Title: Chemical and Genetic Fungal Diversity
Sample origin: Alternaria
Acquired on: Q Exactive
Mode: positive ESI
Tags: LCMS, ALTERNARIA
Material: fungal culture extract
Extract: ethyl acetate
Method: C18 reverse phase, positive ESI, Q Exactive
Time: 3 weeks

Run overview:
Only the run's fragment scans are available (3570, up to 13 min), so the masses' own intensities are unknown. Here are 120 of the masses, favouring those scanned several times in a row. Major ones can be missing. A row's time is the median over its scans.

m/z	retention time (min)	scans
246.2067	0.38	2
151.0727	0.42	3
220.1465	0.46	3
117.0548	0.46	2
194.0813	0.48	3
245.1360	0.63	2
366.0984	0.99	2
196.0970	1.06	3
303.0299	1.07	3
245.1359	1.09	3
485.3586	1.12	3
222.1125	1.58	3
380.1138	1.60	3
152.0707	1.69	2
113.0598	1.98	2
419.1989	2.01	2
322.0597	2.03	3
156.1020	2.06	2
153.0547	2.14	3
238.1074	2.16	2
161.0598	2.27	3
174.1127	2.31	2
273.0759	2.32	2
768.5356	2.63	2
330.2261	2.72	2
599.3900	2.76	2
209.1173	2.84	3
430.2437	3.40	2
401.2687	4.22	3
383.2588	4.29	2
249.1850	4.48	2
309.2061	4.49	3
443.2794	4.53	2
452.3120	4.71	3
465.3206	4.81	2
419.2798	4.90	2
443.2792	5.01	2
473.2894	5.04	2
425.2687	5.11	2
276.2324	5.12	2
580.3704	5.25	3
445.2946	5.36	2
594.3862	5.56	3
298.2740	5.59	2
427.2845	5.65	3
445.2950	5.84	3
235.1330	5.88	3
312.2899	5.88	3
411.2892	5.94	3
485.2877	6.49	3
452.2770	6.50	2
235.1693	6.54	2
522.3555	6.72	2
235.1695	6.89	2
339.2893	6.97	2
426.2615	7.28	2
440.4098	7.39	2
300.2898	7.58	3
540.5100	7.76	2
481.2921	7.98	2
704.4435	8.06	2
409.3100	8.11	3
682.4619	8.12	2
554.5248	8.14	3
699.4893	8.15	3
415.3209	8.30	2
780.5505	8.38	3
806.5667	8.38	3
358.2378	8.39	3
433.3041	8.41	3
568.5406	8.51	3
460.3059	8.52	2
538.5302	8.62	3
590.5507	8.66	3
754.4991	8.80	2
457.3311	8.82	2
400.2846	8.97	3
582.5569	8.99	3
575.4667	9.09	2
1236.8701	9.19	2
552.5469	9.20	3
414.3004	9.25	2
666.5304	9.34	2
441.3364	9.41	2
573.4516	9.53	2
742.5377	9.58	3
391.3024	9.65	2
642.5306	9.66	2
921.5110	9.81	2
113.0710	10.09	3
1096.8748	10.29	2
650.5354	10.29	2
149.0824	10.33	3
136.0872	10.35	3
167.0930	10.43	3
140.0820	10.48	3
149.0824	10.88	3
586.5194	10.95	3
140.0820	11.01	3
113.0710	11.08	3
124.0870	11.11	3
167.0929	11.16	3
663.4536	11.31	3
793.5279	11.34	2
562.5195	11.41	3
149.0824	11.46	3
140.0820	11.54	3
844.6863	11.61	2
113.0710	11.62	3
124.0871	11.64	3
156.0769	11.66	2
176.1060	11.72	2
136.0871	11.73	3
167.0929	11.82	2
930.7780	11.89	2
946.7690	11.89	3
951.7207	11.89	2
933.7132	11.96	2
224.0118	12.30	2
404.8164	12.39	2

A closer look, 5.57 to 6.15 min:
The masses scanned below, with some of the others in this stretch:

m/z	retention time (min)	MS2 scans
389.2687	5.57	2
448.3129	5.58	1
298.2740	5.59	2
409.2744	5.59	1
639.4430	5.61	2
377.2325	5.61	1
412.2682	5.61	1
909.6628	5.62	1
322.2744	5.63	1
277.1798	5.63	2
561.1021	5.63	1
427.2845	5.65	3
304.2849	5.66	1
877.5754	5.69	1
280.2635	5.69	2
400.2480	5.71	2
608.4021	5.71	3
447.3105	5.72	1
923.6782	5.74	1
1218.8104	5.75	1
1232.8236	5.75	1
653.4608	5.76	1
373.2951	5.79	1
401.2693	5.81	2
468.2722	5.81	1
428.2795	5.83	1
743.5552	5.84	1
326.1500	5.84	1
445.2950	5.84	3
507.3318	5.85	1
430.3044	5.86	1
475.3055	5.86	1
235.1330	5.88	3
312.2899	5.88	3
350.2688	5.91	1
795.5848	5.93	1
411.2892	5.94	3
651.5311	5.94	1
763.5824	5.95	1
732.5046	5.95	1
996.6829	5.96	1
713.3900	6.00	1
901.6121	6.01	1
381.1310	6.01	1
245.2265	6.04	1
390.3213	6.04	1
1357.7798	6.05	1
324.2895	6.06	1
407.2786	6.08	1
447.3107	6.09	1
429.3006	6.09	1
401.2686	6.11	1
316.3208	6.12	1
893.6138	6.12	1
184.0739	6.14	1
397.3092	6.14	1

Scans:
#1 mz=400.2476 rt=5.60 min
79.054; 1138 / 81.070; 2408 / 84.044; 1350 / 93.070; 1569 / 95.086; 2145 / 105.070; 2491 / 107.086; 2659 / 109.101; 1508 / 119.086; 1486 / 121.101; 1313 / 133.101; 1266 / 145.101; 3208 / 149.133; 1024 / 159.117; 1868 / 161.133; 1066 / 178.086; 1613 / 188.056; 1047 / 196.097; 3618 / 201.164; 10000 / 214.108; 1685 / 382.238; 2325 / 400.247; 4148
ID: [M+H]+ of C24H33NO4. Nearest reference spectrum Altersetin, CC=CC=CC1C=CC2CC(C)CCC2C1(C)C(O)=C1C(=O)C(C(C)O)N=C1O; the fit is partial, so an isomer is as likely. The isomer CC=CC=CC1C=CC2CC(C)CCC2C1(C)C(=O)c1c(O)[nH]c(C(C)O)c1O fits about as well.
Peak assignments: 79.054 = C6H7+ | 81.070 = C6H9+ | 84.044 = C4H6NO+ | 93.070 = C7H9+ | 95.086 = C7H11+ | 105.070 = C8H9+ | 107.086 = C8H11+ | 109.101 = C8H13+ | 119.086 = C9H11+ | 133.101 = C10H13+ | 145.101 = C11H13+ | 159.117 = C12H15+ | 161.133 = C12H17+ | 178.086 = C10H12NO2+ | 196.097 = C10H14NO3+ | 201.164 = C15H21+ | 382.238 = C24H32NO3+ | 400.247 = C24H34NO4+ (precursor)

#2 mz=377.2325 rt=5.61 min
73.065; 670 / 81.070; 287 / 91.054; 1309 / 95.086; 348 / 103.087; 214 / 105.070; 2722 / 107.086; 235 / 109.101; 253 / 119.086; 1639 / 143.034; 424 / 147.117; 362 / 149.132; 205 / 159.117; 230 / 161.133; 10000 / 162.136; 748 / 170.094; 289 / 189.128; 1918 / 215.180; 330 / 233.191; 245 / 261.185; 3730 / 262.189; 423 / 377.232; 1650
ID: The ion is C22H33O5+.
Peak assignments: 73.065 = C4H9O+ | 91.054 = C7H7+ | 105.070 = C8H9+ | 119.086 = C9H11+ | 143.034 = C6H7O4+ | 161.133 = C12H17+ | 189.128 = C13H17O+ | 261.185 = C17H25O2+ | 377.232 = C22H33O5+ (precursor)

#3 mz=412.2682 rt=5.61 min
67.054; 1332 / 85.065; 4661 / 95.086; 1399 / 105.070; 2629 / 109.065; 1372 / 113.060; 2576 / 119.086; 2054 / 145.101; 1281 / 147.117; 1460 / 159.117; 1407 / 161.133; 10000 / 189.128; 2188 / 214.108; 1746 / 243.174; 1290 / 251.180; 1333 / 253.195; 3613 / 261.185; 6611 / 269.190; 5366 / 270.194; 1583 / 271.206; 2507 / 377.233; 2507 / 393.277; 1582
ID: Tentative composition C22H38NO6+. A better scan would help confirm this.
Peak assignments: 67.054 = C5H7+ | 85.065 = C5H9O+ | 95.086 = C7H11+ | 105.070 = C8H9+ | 109.065 = C7H9O+ | 113.060 = C6H9O2+ | 119.086 = C9H11+ | 145.101 = C11H13+ | 147.117 = C11H15+ | 159.117 = C12H15+ | 161.133 = C12H17+ | 189.128 = C13H17O+ | 214.108 = C10H16NO4+ | 251.180 = C19H23+ | 253.195 = C19H25+ | 261.185 = C17H25O2+ | 269.190 = C19H25O+ | 271.206 = C19H27O+ | 377.233 = C22H33O5+

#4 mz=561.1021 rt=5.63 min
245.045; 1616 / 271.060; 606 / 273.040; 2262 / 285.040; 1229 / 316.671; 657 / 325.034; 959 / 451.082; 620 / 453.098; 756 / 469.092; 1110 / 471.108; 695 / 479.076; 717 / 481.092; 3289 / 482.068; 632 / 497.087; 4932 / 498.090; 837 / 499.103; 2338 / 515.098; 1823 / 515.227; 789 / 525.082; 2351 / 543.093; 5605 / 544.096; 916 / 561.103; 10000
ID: The ion is C29H21O12+.
Peak assignments: 245.045 = C13H9O5+ | 271.060 = C15H11O5+ | 273.040 = C14H9O6+ | 285.040 = C15H9O6+ | 325.034 = C17H9O7+ | 451.082 = C27H15O7+ | 453.098 = C27H17O7+ | 469.092 = C27H17O8+ | 471.108 = C27H19O8+ | 479.076 = C28H15O8+ | 481.092 = C28H17O8+ | 497.087 = C28H17O9+ | 499.103 = C28H19O9+ | 515.098 = C28H19O10+ | 525.082 = C29H17O10+ | 543.093 = C29H19O11+ | 561.103 = C29H21O12+ (precursor)

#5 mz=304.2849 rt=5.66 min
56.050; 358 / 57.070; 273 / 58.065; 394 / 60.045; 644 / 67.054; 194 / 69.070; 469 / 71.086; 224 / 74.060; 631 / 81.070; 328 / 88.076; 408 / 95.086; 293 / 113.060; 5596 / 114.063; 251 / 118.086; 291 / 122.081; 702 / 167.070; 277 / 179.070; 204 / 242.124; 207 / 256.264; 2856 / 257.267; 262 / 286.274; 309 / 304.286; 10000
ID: The ion is C17H38NO3+. Likely class: Organonitrogen compounds.
Peak assignments: 56.050 = C3H6N+ | 57.070 = C4H9+ | 58.065 = C3H8N+ | 60.045 = C2H6NO+ | 69.070 = C5H9+ | 74.060 = C3H8NO+ | 81.070 = C6H9+ | 88.076 = C4H10NO+ | 95.086 = C7H11+ | 113.060 = C6H9O2+ | 118.086 = C5H12NO2+ | 122.081 = C4H12NO3+ | 256.264 = C16H34NO+ | 286.274 = C17H36NO2+ | 304.286 = C17H38NO3+ (precursor)

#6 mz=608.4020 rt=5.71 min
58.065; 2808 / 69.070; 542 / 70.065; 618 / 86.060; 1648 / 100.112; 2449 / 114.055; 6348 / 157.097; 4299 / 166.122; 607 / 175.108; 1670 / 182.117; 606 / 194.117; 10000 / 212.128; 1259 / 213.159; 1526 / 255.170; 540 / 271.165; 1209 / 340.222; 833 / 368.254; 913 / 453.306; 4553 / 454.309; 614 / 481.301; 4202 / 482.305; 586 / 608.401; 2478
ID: The ion is C31H54N5O7+.
Peak assignments: 58.065 = C3H8N+ | 69.070 = C5H9+ | 70.065 = C4H8N+ | 86.060 = C4H8NO+ | 100.112 = C6H14N+ | 114.055 = C5H8NO2+ | 157.097 = C7H13N2O2+ | 166.122 = C10H16NO+ | 175.108 = C7H15N2O3+ | 182.117 = C10H16NO2+ | 194.117 = C11H16NO2+ | 212.128 = C11H18NO3+ | 213.159 = C11H21N2O2+ | 255.170 = C13H23N2O3+ | 271.165 = C13H23N2O4+ | 340.222 = C17H30N3O4+ | 368.254 = C19H34N3O4+ | 453.306 = C23H41N4O5+ | 481.301 = C24H41N4O6+ | 608.401 = C31H54N5O7+ (precursor)

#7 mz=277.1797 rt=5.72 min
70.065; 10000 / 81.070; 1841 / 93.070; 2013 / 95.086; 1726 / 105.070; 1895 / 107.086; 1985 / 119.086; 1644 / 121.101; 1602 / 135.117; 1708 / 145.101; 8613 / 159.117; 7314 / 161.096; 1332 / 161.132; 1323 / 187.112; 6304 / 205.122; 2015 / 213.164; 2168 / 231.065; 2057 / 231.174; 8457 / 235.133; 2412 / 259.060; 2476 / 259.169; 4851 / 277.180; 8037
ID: Precursor loses H2O to 259.169, C3H6 to 235.133, CH2O2 to 231.174, CH2O2 + H2O to 213.164. Small ions: 161.132 C12H17+, 159.117 C12H15+, 145.101 C11H13+, 135.117 C10H15+, 119.086 C9H11+, 107.086 C8H11+, 105.070 C8H9+, 95.086 C7H11+, 93.070 C7H9+, 81.070 C6H9+, 70.065 C4H8N+.

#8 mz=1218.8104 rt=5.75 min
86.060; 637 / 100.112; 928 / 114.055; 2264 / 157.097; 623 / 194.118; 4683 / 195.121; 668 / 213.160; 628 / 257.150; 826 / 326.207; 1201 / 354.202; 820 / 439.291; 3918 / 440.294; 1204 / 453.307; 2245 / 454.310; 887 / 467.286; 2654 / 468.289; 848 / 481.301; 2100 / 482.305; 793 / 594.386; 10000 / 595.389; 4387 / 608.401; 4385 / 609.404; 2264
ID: Small ions: 157.097 C7H13N2O2+, 114.055 C5H8NO2+, 100.112 C6H14N+, 86.060 C4H8NO+.

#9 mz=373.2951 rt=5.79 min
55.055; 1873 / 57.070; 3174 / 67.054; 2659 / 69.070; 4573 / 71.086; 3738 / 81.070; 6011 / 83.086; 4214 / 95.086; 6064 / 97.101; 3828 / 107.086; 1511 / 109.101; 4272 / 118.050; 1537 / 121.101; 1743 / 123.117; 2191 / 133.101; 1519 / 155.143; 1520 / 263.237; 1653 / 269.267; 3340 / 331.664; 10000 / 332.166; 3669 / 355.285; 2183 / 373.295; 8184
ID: The ion is C21H41O5+.
Peak assignments: 55.055 = C4H7+ | 57.070 = C4H9+ | 67.054 = C5H7+ | 69.070 = C5H9+ | 71.086 = C5H11+ | 81.070 = C6H9+ | 83.086 = C6H11+ | 95.086 = C7H11+ | 97.101 = C7H13+ | 107.086 = C8H11+ | 109.101 = C8H13+ | 123.117 = C9H15+ | 133.101 = C10H13+ | 155.143 = C10H19O+ | 263.237 = C18H31O+ | 355.285 = C21H39O4+ | 373.295 = C21H41O5+ (precursor)

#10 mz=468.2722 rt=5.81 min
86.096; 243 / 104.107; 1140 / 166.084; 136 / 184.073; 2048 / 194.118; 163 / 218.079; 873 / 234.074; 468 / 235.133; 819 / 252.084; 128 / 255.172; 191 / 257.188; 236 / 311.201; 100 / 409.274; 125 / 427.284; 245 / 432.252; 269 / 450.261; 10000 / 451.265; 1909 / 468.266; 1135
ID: Ion C26H39NNaO5+, likely [M+Na]+ of C26H39NO5; structure open.
Peak assignments: 104.107 = C5H14NO+ | 218.079 = C10H13NNaO3+ | 234.074 = C10H13NNaO4+ | 235.133 = C14H19O3+ | 450.261 = C26H37NNaO4+

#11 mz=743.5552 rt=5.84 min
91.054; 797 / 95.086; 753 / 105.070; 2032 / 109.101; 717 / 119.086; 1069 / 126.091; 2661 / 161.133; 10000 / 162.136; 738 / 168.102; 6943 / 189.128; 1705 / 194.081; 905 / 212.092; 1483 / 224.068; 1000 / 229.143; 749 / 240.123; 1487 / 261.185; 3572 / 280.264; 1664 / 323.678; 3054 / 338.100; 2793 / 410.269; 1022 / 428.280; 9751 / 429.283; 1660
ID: Small ions: 168.102 C9H14NO2+, 161.133 C12H17+, 126.091 C7H12NO+, 119.086 C9H11+, 109.101 C8H13+, 105.070 C8H9+, 95.086 C7H11+, 91.054 C7H7+.

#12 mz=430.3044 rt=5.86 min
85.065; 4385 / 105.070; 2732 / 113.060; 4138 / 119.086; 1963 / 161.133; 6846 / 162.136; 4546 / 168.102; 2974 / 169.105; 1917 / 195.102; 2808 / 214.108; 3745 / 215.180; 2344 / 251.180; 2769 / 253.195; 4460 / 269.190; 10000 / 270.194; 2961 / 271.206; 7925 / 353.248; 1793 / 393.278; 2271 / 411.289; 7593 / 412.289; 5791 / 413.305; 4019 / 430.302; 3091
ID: Tentative composition C27H41O4+. The selected precursor is its M+1 isotope peak.

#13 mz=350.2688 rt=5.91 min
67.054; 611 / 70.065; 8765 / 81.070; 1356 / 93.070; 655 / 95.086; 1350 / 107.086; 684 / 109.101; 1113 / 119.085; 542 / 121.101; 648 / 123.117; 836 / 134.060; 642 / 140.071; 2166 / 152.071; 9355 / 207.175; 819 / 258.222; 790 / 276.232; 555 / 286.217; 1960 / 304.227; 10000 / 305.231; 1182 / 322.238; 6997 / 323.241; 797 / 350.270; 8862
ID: Ion C21H36NO3+, likely [M+H]+ of C21H35NO3; structure open.
Peak assignments: 67.054 = C5H7+ | 70.065 = C4H8N+ | 81.070 = C6H9+ | 93.070 = C7H9+ | 95.086 = C7H11+ | 107.086 = C8H11+ | 109.101 = C8H13+ | 119.085 = C9H11+ | 123.117 = C9H15+ | 134.060 = C8H8NO+ | 140.071 = C7H10NO2+ | 152.071 = C8H10NO2+ | 207.175 = C14H23O+ | 258.222 = C18H28N+ | 276.232 = C18H30NO+ | 286.217 = C19H28NO+ | 304.227 = C19H30NO2+ | 322.238 = C19H32NO3+ | 350.270 = C21H36NO3+ (precursor)

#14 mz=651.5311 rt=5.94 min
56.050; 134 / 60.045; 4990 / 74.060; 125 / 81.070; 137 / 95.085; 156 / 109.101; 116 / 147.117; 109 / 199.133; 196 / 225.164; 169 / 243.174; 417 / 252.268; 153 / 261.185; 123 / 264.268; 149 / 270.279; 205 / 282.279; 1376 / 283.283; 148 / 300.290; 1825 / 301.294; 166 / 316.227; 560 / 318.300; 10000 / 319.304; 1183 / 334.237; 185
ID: Tentative composition C38H71N2O6+.
Peak assignments: 60.045 = C2H6NO+ | 243.174 = C17H23O+ | 282.279 = C18H36NO+ | 300.290 = C18H38NO2+ | 316.227 = C20H30NO2+ | 318.300 = C18H40NO3+

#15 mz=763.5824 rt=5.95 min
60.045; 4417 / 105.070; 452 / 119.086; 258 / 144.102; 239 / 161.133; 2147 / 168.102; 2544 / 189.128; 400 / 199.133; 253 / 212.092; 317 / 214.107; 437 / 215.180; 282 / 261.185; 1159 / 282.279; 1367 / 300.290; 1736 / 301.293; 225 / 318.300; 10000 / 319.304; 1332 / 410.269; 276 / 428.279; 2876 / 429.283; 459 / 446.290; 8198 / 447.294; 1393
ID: Small ions: 161.133 C12H17+, 60.045 C2H6NO+.

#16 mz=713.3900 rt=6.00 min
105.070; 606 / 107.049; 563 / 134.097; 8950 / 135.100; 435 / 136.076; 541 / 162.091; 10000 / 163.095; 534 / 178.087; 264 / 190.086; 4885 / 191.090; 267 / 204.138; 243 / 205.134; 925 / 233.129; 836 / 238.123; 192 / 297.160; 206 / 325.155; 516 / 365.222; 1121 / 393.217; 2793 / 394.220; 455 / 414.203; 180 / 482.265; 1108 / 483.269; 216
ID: Tentative composition C41H53N4O7+.
Peak assignments: 105.070 = C8H9+ | 107.049 = C7H7O+ | 134.097 = C9H12N+ | 136.076 = C8H10NO+ | 162.091 = C10H12NO+ | 190.086 = C11H12NO2+ | 205.134 = C12H17N2O+ | 233.129 = C13H17N2O2+ | 325.155 = C19H21N2O3+ | 365.222 = C23H29N2O2+ | 393.217 = C24H29N2O3+ | 482.265 = C27H36N3O5+

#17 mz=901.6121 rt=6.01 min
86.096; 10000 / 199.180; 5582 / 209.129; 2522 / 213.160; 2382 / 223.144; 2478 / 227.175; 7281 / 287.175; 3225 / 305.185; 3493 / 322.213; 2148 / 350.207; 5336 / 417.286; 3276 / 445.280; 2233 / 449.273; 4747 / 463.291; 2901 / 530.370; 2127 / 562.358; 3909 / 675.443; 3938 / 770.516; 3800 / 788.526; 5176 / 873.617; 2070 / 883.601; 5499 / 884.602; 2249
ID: Precursor loses H2O to 883.601, CO to 873.617. Small ions: 86.096 C5H12N+.

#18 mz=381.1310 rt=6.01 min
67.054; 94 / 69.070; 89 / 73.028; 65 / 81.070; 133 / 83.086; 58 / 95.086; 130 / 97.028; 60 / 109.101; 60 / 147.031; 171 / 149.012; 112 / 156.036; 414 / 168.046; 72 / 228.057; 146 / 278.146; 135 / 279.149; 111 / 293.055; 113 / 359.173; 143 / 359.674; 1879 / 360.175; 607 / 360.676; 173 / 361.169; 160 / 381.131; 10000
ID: Tentative composition C20H22NaO6+. A better scan would help confirm this.

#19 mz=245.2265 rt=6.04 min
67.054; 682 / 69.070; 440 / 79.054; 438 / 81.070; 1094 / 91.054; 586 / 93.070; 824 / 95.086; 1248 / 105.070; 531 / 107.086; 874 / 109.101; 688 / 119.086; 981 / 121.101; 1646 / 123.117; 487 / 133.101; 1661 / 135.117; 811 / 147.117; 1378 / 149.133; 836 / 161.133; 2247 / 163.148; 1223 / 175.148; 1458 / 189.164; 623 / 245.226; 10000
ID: The ion is C18H29+.
Peak assignments: 67.054 = C5H7+ | 69.070 = C5H9+ | 79.054 = C6H7+ | 81.070 = C6H9+ | 91.054 = C7H7+ | 93.070 = C7H9+ | 95.086 = C7H11+ | 105.070 = C8H9+ | 107.086 = C8H11+ | 109.101 = C8H13+ | 119.086 = C9H11+ | 123.117 = C9H15+ | 133.101 = C10H13+ | 135.117 = C10H15+ | 147.117 = C11H15+ | 149.133 = C11H17+ | 161.133 = C12H17+ | 163.148 = C12H19+ | 175.148 = C13H19+ | 189.164 = C14H21+ | 245.226 = C18H29+ (precursor)

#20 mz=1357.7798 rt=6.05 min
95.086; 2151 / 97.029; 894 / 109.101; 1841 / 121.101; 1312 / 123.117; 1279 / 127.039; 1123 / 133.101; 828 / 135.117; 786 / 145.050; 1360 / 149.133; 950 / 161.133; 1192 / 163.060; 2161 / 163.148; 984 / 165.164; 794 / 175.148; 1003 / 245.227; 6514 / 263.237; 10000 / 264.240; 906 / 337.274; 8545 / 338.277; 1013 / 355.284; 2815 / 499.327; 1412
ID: Small ions: 165.164 C12H21+, 163.148 C12H19+, 163.060 C6H11O5+, 161.133 C12H17+, 149.133 C11H17+, 145.050 C6H9O4+, 135.117 C10H15+, 133.101 C10H13+, 127.039 C6H7O3+, 123.117 C9H15+, 109.101 C8H13+, 97.029 C5H5O2+, 95.086 C7H11+.

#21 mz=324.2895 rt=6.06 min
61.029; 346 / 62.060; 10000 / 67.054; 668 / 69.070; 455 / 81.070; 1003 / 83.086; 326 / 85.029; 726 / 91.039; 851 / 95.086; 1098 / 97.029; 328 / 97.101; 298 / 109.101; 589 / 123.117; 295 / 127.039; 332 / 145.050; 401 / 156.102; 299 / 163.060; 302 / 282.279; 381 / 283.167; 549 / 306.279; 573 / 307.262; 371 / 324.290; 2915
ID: The ion is C20H38NO2+. May be an in-source fragment.
Peak assignments: 62.060 = C2H8NO+ | 67.054 = C5H7+ | 69.070 = C5H9+ | 81.070 = C6H9+ | 85.029 = C4H5O2+ | 95.086 = C7H11+ | 109.101 = C8H13+ | 306.279 = C20H36NO+ | 324.290 = C20H38NO2+ (precursor)

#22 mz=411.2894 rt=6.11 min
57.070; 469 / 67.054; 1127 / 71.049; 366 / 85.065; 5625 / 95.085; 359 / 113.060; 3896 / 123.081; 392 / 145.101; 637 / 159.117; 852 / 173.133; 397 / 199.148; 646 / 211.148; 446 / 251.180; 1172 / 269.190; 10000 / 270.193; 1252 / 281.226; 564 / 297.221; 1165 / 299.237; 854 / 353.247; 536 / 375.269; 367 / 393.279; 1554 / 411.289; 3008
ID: The ion is C27H39O3+.
Peak assignments: 57.070 = C4H9+ | 67.054 = C5H7+ | 85.065 = C5H9O+ | 113.060 = C6H9O2+ | 145.101 = C11H13+ | 159.117 = C12H15+ | 199.148 = C15H19+ | 211.148 = C16H19+ | 251.180 = C19H23+ | 269.190 = C19H25O+ | 281.226 = C21H29+ | 297.221 = C21H29O+ | 299.237 = C21H31O+ | 353.247 = C24H33O2+ | 393.279 = C27H37O2+ | 411.289 = C27H39O3+ (precursor)

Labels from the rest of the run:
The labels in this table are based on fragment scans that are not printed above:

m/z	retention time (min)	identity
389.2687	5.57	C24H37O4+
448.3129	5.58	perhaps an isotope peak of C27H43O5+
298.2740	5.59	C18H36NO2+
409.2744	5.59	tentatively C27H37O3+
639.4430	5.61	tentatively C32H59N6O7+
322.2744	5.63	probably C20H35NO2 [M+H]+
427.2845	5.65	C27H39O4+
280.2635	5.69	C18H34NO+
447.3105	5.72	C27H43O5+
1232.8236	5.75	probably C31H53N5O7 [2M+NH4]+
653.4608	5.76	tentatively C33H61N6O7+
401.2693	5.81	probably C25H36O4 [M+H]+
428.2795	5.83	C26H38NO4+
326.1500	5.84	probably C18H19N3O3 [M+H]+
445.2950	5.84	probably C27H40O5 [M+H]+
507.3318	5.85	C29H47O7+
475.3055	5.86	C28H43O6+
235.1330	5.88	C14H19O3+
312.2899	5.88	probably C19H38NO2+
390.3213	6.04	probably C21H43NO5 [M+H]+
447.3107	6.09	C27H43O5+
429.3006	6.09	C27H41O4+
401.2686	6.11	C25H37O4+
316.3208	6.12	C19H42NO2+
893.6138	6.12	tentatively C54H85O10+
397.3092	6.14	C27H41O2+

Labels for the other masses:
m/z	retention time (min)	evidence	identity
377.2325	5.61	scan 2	C22H33O5+
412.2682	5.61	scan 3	tentatively C22H38NO6+
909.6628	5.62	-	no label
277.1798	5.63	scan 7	no label
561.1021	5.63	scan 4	C29H21O12+
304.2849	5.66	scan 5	C17H38NO3+
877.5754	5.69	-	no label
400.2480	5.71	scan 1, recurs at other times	tentatively Altersetin or an isomer, C24H33NO4 [M+H]+ (perhaps background, or a peak's tail)
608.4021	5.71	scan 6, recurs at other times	C31H54N5O7+ (perhaps background, or a peak's tail)
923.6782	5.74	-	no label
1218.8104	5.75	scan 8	no label
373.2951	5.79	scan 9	C21H41O5+
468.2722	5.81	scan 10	probably C26H39NO5 [M+Na]+
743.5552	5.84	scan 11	no label
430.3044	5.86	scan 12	perhaps an isotope peak of C27H41O4+
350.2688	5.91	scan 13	probably C21H35NO3 [M+H]+
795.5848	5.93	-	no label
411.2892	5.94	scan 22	C27H39O3+
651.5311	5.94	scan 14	tentatively C38H71N2O6+
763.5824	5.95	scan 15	no label
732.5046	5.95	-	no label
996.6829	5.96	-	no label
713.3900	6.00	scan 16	tentatively C41H53N4O7+
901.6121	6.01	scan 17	no label
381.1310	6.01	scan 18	tentatively C20H22NaO6+
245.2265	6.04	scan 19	C18H29+
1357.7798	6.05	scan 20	no label
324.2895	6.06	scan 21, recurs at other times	C20H38NO2+ (perhaps background, or a peak's tail)
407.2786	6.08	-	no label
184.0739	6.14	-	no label